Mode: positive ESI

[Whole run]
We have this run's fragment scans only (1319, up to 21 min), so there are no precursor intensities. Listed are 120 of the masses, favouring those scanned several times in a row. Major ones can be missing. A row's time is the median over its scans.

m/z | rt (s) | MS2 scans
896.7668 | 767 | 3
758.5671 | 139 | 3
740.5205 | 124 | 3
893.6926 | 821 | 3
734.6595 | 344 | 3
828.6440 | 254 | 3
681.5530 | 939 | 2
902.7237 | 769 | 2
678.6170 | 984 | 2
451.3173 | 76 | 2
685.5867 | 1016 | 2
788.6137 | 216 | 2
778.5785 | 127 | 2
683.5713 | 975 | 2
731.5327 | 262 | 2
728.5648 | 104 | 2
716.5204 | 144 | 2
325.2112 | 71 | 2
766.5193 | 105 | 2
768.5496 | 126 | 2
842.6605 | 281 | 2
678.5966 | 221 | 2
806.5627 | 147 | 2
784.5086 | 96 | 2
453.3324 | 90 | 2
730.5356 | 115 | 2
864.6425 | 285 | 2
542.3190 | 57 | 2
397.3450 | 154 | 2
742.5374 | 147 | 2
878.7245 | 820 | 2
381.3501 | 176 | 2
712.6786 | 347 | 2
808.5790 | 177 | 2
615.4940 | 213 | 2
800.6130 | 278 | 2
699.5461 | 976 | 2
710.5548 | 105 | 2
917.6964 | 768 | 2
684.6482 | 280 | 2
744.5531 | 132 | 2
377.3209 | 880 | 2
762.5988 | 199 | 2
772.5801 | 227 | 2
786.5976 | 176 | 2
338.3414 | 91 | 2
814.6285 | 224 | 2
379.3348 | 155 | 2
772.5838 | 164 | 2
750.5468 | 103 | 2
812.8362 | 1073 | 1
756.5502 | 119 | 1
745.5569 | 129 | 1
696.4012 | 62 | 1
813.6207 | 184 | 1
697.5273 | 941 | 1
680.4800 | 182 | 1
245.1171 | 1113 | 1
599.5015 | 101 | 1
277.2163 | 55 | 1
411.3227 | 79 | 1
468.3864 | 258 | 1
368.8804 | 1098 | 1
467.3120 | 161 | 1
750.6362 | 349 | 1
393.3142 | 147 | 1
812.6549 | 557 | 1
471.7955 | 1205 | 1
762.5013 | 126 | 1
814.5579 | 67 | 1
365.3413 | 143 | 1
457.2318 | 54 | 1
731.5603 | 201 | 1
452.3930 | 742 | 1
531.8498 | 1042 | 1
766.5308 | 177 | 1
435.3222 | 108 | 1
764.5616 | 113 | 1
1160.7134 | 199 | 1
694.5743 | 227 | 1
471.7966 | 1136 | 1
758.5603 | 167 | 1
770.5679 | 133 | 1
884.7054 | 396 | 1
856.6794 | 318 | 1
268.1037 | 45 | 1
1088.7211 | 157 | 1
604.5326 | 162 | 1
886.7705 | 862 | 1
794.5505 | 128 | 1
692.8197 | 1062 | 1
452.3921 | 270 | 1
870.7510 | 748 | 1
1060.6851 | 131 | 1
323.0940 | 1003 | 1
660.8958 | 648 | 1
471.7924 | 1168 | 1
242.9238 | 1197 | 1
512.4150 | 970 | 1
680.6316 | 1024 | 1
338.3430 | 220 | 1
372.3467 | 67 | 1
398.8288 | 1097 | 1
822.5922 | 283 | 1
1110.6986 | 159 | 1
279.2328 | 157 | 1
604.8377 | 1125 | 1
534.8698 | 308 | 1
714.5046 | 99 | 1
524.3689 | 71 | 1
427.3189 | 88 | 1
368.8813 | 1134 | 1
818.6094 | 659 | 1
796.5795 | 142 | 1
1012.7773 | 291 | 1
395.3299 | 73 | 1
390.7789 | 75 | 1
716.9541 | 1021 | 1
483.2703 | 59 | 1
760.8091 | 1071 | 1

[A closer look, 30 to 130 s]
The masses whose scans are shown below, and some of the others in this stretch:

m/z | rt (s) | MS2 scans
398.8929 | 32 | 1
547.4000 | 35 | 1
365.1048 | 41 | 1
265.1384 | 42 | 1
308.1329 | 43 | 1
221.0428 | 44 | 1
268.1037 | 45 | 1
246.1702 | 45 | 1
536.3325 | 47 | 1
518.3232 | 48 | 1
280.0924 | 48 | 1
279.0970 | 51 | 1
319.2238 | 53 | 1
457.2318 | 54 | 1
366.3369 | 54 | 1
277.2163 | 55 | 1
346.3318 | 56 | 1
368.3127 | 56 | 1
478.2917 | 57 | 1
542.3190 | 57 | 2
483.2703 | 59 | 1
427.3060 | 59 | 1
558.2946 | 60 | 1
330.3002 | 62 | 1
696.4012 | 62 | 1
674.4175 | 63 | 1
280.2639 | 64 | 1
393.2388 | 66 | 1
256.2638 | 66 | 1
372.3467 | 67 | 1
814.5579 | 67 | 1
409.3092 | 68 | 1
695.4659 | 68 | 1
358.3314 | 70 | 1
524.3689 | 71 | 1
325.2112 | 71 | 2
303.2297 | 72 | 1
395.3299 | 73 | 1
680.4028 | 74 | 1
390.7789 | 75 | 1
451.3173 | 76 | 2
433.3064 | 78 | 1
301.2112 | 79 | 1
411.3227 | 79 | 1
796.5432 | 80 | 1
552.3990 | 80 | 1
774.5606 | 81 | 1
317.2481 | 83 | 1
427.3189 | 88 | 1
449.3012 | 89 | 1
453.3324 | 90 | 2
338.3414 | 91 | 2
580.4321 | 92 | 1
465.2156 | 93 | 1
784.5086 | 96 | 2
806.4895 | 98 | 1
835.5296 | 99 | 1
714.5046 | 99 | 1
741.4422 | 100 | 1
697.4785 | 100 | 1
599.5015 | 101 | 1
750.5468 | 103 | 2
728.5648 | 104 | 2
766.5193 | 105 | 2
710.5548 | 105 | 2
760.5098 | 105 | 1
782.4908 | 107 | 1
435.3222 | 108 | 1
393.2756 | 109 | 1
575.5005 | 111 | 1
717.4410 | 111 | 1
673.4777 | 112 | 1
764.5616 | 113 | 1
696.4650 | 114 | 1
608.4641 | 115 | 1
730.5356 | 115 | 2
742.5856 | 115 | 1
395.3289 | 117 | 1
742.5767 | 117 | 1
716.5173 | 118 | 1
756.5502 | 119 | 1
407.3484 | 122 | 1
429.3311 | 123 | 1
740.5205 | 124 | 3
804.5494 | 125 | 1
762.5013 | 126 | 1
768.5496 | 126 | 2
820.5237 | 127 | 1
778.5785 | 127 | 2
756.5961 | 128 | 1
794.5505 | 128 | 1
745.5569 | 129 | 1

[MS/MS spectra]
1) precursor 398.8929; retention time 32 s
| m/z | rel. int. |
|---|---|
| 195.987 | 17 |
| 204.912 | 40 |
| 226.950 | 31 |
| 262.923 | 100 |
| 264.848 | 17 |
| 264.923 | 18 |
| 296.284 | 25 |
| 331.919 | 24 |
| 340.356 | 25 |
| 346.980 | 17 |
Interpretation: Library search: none. Formula: undetermined.

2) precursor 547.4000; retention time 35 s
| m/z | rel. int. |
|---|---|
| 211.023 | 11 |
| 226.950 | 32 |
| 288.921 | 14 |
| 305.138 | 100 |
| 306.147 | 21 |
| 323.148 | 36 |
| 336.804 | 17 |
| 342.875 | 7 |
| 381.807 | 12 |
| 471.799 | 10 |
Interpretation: Tentative composition C33H55O6+. Confidence 0.57.
Possible structures for C33H54O6 [M+H]+ (probability): Tris(2-ethylhexyl)trimellitate, CCCCC(CC)COC(=O)c1ccc(C(=O)OCC(CC)CCCC)c(C(=O)OCC(CC)CCCC)c1: 0.45; trioctyl benzene-1,2,4-tricarboxylate, CCCCCCCCOC(=O)c1ccc(C(=O)OCCCCCCCC)c(C(=O)OCCCCCCCC)c1: 0.04; something else: 0.51
Peak formulas, by exact mass: 323.148: C17H23O6+; 305.138: C17H21O5+; 211.023: C9H7O6+

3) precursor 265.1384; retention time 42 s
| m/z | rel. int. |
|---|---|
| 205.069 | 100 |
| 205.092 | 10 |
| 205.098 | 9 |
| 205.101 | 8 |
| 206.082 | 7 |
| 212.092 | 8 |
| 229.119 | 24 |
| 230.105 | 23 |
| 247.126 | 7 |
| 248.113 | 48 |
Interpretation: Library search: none. Formula candidates: C14H21N2OS+, score 0.55. Top candidate: [M+H]+ of C14H20N2OS. Under C14H21N2OS+: assigned ions: 248.113 C14H18NOS+, 247.126 C14H19N2S+, 205.069 C12H13OS+.

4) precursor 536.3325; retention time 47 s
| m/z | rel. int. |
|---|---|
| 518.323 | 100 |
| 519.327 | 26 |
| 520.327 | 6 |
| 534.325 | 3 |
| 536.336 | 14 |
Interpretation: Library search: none. Formula candidates: C35H42N3O2+, score 0.24.

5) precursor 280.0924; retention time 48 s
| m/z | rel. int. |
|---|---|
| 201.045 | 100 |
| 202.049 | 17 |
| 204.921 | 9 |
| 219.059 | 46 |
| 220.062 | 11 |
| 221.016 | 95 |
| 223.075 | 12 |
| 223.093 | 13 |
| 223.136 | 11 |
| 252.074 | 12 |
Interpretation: Tentative composition C8H20NNaO6P+. Another ion of the same compound would help confirm this.

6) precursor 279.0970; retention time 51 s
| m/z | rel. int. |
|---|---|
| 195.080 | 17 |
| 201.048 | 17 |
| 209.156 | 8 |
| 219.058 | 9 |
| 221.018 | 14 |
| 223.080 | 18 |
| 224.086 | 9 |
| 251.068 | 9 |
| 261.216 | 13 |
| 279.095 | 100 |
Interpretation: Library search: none. Formula candidates: C14H13F2N2O2+, score 0.08. Neutral losses: C6H6 to 201.048.

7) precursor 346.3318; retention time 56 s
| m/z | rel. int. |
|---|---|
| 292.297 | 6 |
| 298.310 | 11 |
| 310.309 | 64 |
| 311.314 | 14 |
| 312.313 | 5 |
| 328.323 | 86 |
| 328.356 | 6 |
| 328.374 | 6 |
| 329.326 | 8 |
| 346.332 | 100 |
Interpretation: C20H44NO3+; most likely C20H43NO3 as [M+H]+. No structure assigned. Confidence 0.94.
Peak formulas, by exact mass: 346.332: precursor; 328.323: C20H42NO2+ (loss of H2O); 310.309: C20H40NO+ (loss of 2 H2O); 298.310: C19H40NO+ (loss of CH4O2); 292.297: C20H38N+ (loss of 3 H2O)

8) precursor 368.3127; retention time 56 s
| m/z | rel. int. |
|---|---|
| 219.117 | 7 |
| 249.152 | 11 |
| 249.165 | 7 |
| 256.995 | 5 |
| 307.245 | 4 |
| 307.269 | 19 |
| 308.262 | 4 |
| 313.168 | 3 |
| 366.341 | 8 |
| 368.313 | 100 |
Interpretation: Elutes with scan 7, and the two masses fit one molecule, C20H43NO3, as [M+H]+ there and [M+Na]+ here. So this ion is probably C20H43NNaO3+.

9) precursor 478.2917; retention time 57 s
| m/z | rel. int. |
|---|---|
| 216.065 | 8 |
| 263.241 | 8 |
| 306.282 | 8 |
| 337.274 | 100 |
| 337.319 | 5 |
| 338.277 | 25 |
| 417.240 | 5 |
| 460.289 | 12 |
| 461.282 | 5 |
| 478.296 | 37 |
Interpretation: Tentative composition C23H45NO7P+. This scan alone may not settle the call. Confidence 0.69.
Peak formulas, by exact mass: 478.296: precursor; 417.240: C21H38O6P+ (loss of C2H7NO); 337.274: C21H37O3+; 306.282: C20H36NO+

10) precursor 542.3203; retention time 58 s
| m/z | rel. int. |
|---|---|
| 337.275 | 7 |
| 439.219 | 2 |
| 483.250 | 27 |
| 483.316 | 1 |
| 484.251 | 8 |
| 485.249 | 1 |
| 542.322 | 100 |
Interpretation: C26H50NNaO7P+; most likely C26H50NO7P as [M+Na]+. No structure assigned. Confidence 0.92.
Peak formulas, by exact mass: 542.322: precursor; 483.250: C23H41NaO7P+ (loss of C3H9N); 439.219: C21H37NaO6P+

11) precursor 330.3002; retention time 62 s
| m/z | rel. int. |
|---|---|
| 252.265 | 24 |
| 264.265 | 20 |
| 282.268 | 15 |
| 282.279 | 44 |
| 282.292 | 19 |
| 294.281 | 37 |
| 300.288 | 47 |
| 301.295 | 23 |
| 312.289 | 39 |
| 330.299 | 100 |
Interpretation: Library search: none. Formula candidates: C19H40NO3+, score 0.78. Top candidate: [M+H]+ of C19H39NO3. Under C19H40NO3+: fragment formulas: 312.289 C19H38NO2+, 300.288 C18H38NO2+, 294.281 C19H36NO+, 282.279 C18H36NO+. Neutral losses: H2O to 312.289, CH2O to 300.288.

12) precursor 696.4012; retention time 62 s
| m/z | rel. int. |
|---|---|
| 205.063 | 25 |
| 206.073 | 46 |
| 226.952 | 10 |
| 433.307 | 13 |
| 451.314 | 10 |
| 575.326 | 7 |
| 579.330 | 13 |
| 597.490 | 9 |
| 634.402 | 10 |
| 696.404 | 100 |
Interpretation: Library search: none. Formula candidates: C36H58NO12+, score 0.15.

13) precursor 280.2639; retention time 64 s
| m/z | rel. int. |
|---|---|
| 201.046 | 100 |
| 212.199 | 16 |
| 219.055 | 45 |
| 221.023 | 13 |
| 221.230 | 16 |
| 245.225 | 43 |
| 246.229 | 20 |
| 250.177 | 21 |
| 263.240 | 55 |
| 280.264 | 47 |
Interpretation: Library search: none. Formula: undetermined. Neutral losses: H2O + NH3 to 245.225, C5H8 to 212.199.

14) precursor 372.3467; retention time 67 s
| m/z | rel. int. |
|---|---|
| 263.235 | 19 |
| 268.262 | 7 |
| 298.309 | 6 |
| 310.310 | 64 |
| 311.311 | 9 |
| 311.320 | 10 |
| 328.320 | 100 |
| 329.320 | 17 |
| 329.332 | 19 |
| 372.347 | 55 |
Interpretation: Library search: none. Formula candidates: C22H46NO3+, score 0.65. Top candidate: [M+H]+ of C22H45NO3. Under C22H46NO3+: peaks explained: 328.320 C20H42NO2+, 310.310 C20H40NO+, 298.309 C19H40NO+, 268.262 C17H34NO+.

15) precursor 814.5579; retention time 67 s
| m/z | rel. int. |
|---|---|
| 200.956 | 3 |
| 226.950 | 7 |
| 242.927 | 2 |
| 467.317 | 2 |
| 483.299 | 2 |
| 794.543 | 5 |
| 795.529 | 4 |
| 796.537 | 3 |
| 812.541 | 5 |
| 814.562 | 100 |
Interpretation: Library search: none. Formula: undetermined. Neutral losses: H2O to 796.537, HF to 794.543.

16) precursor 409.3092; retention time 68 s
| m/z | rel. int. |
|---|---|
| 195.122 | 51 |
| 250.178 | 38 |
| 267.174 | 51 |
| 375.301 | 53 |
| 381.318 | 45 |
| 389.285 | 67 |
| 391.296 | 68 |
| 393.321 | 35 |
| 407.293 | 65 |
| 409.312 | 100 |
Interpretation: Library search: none. Formula candidates: C21H46O5P+, score 0.11. Neutral losses: H2O to 391.296.

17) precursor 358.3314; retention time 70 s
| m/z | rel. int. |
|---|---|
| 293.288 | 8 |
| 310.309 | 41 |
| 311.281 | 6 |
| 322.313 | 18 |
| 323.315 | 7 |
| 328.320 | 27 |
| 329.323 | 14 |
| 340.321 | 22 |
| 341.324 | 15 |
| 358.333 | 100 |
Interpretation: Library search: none. Formula candidates: C21H44NO3+, score 0.78. Top candidate: [M+H]+ of C21H43NO3. Under C21H44NO3+: fragments: 340.321 C21H42NO2+, 328.320 C20H42NO2+, 322.313 C21H40NO+, 310.309 C20H40NO+, 293.288 C20H37O+. Neutral losses: H2O to 340.321, CH2O to 328.320.

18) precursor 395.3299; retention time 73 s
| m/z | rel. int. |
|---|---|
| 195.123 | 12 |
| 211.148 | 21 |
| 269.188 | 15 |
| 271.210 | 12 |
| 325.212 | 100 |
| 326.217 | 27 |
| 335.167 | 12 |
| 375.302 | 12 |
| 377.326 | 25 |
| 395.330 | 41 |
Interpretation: Tentative composition C28H43O+. Much of the strong signal is not assigned to this ion.

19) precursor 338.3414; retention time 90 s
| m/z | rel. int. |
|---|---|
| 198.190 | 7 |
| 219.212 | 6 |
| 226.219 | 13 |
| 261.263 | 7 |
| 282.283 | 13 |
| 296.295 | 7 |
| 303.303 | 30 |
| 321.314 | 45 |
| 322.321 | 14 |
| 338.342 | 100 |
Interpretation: Tentatively the lipid FA 22:1 amide (C22H43NO, [M+H]+). Confidence 0.56.
Peak formulas, by exact mass: 338.342: precursor; 321.314: C22H41O+ (loss of NH3); 303.303: C22H39+ (loss of H2O + NH3); 296.295: C19H38NO+ (loss of C3H6); 282.283: C18H36NO+ (loss of C4H8); 226.219: C14H28NO+

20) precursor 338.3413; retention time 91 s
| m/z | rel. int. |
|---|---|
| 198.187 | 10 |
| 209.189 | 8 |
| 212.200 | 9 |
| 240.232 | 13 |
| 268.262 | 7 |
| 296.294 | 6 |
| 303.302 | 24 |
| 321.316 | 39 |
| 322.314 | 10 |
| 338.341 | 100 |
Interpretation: Tentative composition C22H44NO+. Confidence 0.80.
Peak formulas, by exact mass: 338.341: precursor; 322.314: C21H40NO+ (loss of CH4); 321.316: C22H41O+ (loss of NH3); 303.302: C22H39+ (loss of H2O + NH3); 296.294: C19H38NO+ (loss of C3H6); 268.262: C17H34NO+ (loss of C5H10); 240.232: C15H30NO+ (loss of C7H14); 212.200: C13H26NO+; 209.189: C14H25O+; 198.187: C12H24NO+

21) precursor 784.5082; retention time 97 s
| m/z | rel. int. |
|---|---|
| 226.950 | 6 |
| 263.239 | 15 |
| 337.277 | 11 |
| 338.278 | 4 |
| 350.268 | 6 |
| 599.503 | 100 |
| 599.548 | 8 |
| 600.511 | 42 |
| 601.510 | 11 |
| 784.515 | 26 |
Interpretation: C42H75NO10P+; most likely C42H74NO10P as [M+H]+. No structure assigned. Confidence 0.95.
Peak formulas, by exact mass: 784.515: precursor; 600.511: C35H71NO4P+; 350.268: C21H36NO3+; 263.239: C18H31O+

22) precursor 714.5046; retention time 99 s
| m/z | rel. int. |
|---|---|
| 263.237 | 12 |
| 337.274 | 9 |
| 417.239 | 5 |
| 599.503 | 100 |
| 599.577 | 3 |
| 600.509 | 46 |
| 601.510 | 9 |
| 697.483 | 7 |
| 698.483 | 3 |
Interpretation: The ion is C39H73NO8P+. Confidence 0.93. Class: Glycerophospholipids.
Peak formulas, by exact mass: 697.483: C39H70O8P+ (loss of NH3); 417.239: C21H38O6P+; 337.274: C21H37O3+; 263.237: C18H31O+

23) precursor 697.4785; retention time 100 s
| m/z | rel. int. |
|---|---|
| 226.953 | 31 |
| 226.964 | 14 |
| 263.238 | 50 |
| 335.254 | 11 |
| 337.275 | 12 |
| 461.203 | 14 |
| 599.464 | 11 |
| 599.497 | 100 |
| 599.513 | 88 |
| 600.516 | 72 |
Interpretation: Tentative composition C39H70O8P+. Another ion of the same compound would help confirm this. Confidence 0.68.
Peak formulas, by exact mass: 599.497: C39H67O4+ (loss of H3PO4); 337.275: C21H37O3+; 263.238: C18H31O+

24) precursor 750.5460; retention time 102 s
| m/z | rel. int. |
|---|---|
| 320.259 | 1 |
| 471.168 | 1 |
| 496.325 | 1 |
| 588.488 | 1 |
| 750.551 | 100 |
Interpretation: C41H77NNaO9+; most likely C41H77NO9 as [M+Na]+. No structure assigned. This scan alone may not settle the call. Confidence 0.72.

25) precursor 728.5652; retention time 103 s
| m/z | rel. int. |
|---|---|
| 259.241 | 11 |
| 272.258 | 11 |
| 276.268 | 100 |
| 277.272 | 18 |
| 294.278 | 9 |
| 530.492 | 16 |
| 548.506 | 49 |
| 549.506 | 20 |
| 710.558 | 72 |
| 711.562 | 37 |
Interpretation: Appears at about the same time as scan 24, and together they fit one molecule, C41H77NO9, as [M+Na]+ there and [M+H]+ here. Probably HexCer 35:2;O3, C41H77NO9, as [M+H]+. Another ion of the same compound would help confirm this. Confidence 0.76.
Peak formulas, by exact mass: 710.558: C41H76NO8+ (loss of H2O); 549.506: C39H65O+; 548.506: C35H66NO3+; 530.492: C35H64NO2+; 294.278: C19H36NO+; 276.268: C19H34N+; 272.258: C16H34NO2+; 259.241: C19H31+

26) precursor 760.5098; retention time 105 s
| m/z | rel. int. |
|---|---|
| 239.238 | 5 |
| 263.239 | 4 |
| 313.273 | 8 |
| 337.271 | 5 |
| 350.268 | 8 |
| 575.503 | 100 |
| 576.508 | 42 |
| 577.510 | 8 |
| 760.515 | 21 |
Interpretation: [M+H]+ of PS 16:0_18:2, C40H74NO10P; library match, given at the level the spectrum supports.
Peak formulas, by exact mass: 760.515: precursor; 575.503: C37H67O4+; 350.268: C21H36NO3+; 337.271: C21H37O3+; 313.273: C19H37O3+; 263.239: C18H31O+; 239.238: C16H31O+

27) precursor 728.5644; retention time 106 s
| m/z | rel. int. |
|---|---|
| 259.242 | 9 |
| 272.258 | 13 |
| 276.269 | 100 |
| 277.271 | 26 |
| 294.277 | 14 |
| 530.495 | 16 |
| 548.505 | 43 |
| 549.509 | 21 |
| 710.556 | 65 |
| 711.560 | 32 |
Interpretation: Comes out with scan 24, and together they fit one molecule, C41H77NO9, as [M+Na]+ there and [M+H]+ here. Probably HexCer 35:2;O3, C41H77NO9, as [M+H]+. Another ion of the same compound would help confirm this. Confidence 0.80.
Peak formulas, by exact mass: 710.556: C41H76NO8+ (loss of H2O); 548.505: C35H66NO3+; 530.495: C35H64NO2+; 294.277: C19H36NO+; 276.269: C19H34N+; 272.258: C16H34NO2+; 259.242: C19H31+

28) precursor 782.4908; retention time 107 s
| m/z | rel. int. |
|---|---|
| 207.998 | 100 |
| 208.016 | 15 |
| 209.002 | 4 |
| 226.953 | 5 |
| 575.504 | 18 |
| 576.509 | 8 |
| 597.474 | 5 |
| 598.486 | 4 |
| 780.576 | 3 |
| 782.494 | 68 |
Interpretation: Comes out with scan 26, and together they fit one molecule, C40H74NO10P, as [M+H]+ there and [M+Na]+ here. Without that clue: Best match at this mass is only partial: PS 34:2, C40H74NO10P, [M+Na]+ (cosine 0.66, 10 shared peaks). Formula: undetermined.

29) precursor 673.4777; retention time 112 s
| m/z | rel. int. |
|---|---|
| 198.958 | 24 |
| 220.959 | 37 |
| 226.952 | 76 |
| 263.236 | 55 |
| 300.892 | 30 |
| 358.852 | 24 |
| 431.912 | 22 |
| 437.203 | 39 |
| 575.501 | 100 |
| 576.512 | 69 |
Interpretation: Tentative composition C37H70O8P+. This scan alone may not settle the call. Much of the strong signal is not assigned to this ion.

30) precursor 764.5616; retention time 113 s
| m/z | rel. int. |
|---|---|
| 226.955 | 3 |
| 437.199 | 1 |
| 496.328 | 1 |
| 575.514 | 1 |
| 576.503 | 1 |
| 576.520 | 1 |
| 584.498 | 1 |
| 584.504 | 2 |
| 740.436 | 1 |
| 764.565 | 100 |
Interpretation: Tentative composition C42H79NNaO9+. Another ion of the same compound would help confirm this. Confidence 0.69.
Peak formulas, by exact mass: 764.565: precursor; 584.504: C36H67NNaO3+; 584.498: C36H67NNaO3+

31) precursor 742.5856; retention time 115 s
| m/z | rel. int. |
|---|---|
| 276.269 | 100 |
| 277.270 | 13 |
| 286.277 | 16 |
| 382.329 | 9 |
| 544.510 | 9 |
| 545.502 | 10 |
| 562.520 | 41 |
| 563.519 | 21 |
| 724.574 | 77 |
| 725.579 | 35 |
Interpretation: Probably HexCer 36:2;O3, C42H79NO9, as [M+H]+. Confidence 0.74.
Peak formulas, by exact mass: 724.574: C42H78NO8+ (loss of H2O); 563.519: C40H67O+; 562.520: C36H68NO3+; 544.510: C36H66NO2+; 382.329: C23H44NO3+; 286.277: C17H36NO2+; 276.269: C19H34N+

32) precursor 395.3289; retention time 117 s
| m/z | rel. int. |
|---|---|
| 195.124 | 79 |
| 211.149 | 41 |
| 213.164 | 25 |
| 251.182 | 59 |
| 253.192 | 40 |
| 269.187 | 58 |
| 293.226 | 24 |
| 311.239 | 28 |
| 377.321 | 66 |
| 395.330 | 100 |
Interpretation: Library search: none. Formula candidates: C23H43N2O3+, score 0.88. Top candidate: [M+H]+ of C23H42N2O3. Under C23H43N2O3+: assigned ions: 377.321 C23H41N2O2+, 269.187 C14H25N2O3+, 253.192 C14H25N2O2+, 213.164 C16H21+, 211.149 C16H19+.

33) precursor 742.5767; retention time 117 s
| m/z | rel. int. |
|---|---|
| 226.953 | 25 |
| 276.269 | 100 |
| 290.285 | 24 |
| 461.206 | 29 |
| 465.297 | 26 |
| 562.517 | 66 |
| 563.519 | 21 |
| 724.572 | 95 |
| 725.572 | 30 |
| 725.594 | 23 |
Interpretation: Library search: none. Formula candidates: C42H81NO7P+, score 0.18.

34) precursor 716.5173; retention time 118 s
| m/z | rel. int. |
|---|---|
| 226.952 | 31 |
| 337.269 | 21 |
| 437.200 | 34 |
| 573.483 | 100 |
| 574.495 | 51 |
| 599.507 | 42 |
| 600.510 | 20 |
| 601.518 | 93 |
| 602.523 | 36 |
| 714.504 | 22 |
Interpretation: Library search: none. Formula candidates: C39H76NO6P2+, score 0.10.

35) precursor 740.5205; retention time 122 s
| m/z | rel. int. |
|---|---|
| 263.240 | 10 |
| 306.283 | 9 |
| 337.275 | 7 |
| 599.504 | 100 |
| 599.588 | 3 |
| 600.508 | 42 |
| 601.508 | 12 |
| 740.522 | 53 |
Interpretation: Tentatively the lipid PE 36:4 (C41H74NO8P, [M+H]+). Confidence 0.52.
Peak formulas, by exact mass: 740.522: precursor; 599.504: C39H67O4+; 337.275: C21H37O3+; 306.283: C20H36NO+; 263.240: C18H31O+

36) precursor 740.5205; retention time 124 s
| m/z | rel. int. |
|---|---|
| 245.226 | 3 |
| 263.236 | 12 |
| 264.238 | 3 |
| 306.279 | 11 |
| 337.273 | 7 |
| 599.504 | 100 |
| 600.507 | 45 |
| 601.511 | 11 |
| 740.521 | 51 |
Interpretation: Tentatively the lipid PE 36:4 (C41H74NO8P, [M+H]+). Confidence 0.52.
Peak formulas, by exact mass: 740.521: precursor; 599.504: C39H67O4+; 337.273: C21H37O3+; 306.279: C20H36NO+; 263.236: C18H31O+

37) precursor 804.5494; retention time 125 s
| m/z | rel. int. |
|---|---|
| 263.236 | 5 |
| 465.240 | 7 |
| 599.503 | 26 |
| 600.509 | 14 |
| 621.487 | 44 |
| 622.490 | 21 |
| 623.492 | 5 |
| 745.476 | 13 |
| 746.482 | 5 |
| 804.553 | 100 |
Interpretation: Tentative composition C44H80NNaO8P+. This scan alone may not settle the call. Confidence 0.62.
Peak formulas, by exact mass: 804.553: precursor; 745.476: C41H71NaO8P+ (loss of C3H9N)

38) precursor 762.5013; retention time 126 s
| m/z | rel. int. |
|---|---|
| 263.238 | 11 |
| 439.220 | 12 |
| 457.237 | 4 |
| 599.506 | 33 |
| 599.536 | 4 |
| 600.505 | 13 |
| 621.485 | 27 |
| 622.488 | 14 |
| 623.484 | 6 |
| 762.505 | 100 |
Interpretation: Comes out with scan 35, and together they fit one molecule, C41H74NO8P, as [M+H]+ there and [M+Na]+ here. Probably PE 36:4, C41H74NO8P, as [M+Na]+. Another ion of the same compound would help confirm this. Confidence 0.81.
Peak formulas, by exact mass: 762.505: precursor; 621.485: C39H66NaO4+; 439.220: C21H37NaO6P+

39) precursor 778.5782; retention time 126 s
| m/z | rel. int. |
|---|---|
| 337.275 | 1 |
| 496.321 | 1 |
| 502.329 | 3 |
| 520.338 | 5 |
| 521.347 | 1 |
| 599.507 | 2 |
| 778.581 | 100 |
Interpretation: Probably HexCer 37:2;O3, C43H81NO9, as [M+Na]+. Another ion of the same compound would help confirm this. Confidence 0.75.
Peak formulas, by exact mass: 778.581: precursor; 599.507: C37H68NaO4+; 521.347: C28H50NaO7+; 496.321: C25H47NNaO7+

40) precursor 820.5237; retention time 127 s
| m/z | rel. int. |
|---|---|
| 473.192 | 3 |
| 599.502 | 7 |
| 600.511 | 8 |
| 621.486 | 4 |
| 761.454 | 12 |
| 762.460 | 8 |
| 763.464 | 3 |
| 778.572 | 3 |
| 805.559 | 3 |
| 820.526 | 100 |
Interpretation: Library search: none. Formula: undetermined.

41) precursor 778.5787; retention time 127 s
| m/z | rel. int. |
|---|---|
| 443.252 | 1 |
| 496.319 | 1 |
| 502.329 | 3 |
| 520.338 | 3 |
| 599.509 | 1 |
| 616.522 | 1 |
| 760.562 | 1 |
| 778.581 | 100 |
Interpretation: Probably HexCer 37:2;O3, C43H81NO9, as [M+Na]+. Another ion of the same compound would help confirm this. Confidence 0.83.
Peak formulas, by exact mass: 778.581: precursor; 760.562: C43H79NNaO8+ (loss of H2O); 616.522: C37H71NNaO4+

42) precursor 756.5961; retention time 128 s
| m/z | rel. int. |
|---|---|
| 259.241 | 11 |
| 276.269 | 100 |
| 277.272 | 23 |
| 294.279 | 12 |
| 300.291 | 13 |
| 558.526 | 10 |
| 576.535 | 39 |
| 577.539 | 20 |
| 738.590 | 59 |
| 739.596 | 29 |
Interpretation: Comes out with scan 39, and the two masses fit one molecule, C43H81NO9, as [M+Na]+ there and [M+H]+ here. So this ion is probably C43H82NO9+.
Peak formulas, by exact mass: 738.590: C43H80NO8+ (loss of H2O); 577.539: C41H69O+; 576.535: C37H70NO3+; 558.526: C37H68NO2+; 300.291: C18H38NO2+; 294.279: C19H36NO+; 276.269: C19H34N+; 259.241: C19H31+

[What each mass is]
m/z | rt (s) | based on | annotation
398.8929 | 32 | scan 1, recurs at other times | unknown (perhaps background, or a peak's tail)
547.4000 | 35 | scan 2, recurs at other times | tentatively C33H55O6+ (perhaps background, or a peak's tail)
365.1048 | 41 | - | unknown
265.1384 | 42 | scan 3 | unknown
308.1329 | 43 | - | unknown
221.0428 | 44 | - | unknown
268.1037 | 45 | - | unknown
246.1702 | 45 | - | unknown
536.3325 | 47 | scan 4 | unknown
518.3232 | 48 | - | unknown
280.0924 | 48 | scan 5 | tentatively C8H20NNaO6P+
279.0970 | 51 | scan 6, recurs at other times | unknown (perhaps background, or a peak's tail)
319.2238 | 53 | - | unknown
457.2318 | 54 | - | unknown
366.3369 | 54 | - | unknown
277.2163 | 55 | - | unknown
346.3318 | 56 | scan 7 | probably C20H43NO3 [M+H]+
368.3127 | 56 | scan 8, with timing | probably [M+Na]+ of the molecule that gives 346.3318 (C20H43NO3)
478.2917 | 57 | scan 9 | tentatively C23H45NO7P+
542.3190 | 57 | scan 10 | probably C26H50NO7P [M+Na]+
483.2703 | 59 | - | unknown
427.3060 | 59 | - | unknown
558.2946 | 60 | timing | probably [M+K]+ of the molecule that gives 542.3190 (C26H50NO7P)
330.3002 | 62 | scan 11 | unknown
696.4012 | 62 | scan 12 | unknown
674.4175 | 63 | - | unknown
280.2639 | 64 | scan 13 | unknown
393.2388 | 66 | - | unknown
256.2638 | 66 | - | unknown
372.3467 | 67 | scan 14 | unknown
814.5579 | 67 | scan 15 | unknown
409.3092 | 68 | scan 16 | unknown
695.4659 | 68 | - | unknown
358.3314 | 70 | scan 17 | unknown
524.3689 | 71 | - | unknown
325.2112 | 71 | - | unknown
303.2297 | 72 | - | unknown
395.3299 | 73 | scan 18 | tentatively C28H43O+ (the spectrum may be mixed)
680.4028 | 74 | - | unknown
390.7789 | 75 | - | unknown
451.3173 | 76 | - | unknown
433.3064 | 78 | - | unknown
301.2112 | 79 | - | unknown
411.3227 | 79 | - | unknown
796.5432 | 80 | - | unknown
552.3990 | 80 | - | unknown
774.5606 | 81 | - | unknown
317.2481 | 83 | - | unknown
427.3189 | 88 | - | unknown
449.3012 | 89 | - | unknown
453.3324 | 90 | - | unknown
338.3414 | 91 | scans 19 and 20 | tentatively FA 22:1 amide, C22H43NO [M+H]+, usually a lab contaminant
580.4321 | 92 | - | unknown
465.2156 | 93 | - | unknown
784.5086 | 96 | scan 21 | probably C42H74NO10P [M+H]+
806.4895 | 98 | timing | probably [M+Na]+ of the molecule that gives 784.5086 (C42H74NO10P)
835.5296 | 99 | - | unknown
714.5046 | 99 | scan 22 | C39H73NO8P+
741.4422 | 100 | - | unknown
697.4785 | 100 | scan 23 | tentatively C39H70O8P+
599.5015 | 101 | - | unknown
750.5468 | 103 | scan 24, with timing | probably [M+Na]+ of the molecule that gives 728.5648 (likely HexCer 35:2;O3)
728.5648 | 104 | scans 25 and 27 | likely HexCer 35:2;O3, C41H77NO9 [M+H]+
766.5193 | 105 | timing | probably [M+K]+ of the molecule that gives 728.5648 (likely HexCer 35:2;O3)
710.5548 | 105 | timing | probably [M+H-H2O]+ of the molecule that gives 728.5648 (likely HexCer 35:2;O3)
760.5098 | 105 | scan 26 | putatively PS 16:0_18:2, C40H74NO10P [M+H]+
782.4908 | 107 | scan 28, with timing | probably [M+Na]+ of the molecule that gives 760.5098 (putatively PS 16:0_18:2)
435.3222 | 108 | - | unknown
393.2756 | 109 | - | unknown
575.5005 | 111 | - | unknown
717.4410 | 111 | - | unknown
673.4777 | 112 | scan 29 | tentatively C37H70O8P+ (the spectrum may be mixed)
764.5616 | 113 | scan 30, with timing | probably [M+Na]+ of the molecule that gives 742.5856 (likely HexCer 36:2;O3)
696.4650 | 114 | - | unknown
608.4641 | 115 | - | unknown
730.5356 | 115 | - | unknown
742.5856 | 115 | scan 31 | likely HexCer 36:2;O3, C42H79NO9 [M+H]+
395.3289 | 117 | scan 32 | unknown
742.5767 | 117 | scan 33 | unknown
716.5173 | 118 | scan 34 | unknown
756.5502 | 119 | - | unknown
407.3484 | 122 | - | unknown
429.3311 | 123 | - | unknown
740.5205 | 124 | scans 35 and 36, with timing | probably [M+H]+ of the molecule that gives 762.5013 (likely PE 36:4)
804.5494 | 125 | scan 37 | tentatively C44H80NNaO8P+
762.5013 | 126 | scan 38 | likely PE 36:4, C41H74NO8P [M+Na]+
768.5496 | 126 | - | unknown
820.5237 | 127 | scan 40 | unknown
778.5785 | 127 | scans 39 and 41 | likely HexCer 37:2;O3, C43H81NO9 [M+Na]+
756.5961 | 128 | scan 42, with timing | probably [M+H]+ of the molecule that gives 778.5785 (likely HexCer 37:2;O3)
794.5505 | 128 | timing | probably [M+K]+ of the molecule that gives 778.5785 (likely HexCer 37:2;O3)
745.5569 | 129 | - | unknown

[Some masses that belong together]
- At 56 s, 2 masses probably come from one molecule, C20H43NO3: 346.3318 [M+H]+ and 368.3127 [M+Na]+.
- At 57 s, 2 masses probably come from one molecule, C26H50NO7P: 542.3190 [M+Na]+ and 558.2946 [M+K]+.
- At 96 s, 2 masses probably come from one molecule, C42H74NO10P: 784.5086 [M+H]+ and 806.4895 [M+Na]+.
- At 104 s, 4 masses probably come from one molecule, likely HexCer 35:2;O3 (C41H77NO9): 728.5648 [M+H]+, 750.5468 [M+Na]+, 766.5193 [M+K]+ and 710.5548 [M+H-H2O]+.
- At 105 s, 2 masses probably come from one molecule, putatively PS 16:0_18:2 (C40H74NO10P): 760.5098 [M+H]+ and 782.4908 [M+Na]+.
- At 115 s, 2 masses probably come from one molecule, likely HexCer 36:2;O3 (C42H79NO9): 742.5856 [M+H]+ and 764.5616 [M+Na]+.
- At 126 s, 2 masses probably come from one molecule, likely PE 36:4 (C41H74NO8P): 762.5013 [M+Na]+ and 740.5205 [M+H]+.
- At 127 s, 3 masses probably come from one molecule, likely HexCer 37:2;O3 (C43H81NO9): 778.5785 [M+Na]+, 756.5961 [M+H]+ and 794.5505 [M+K]+.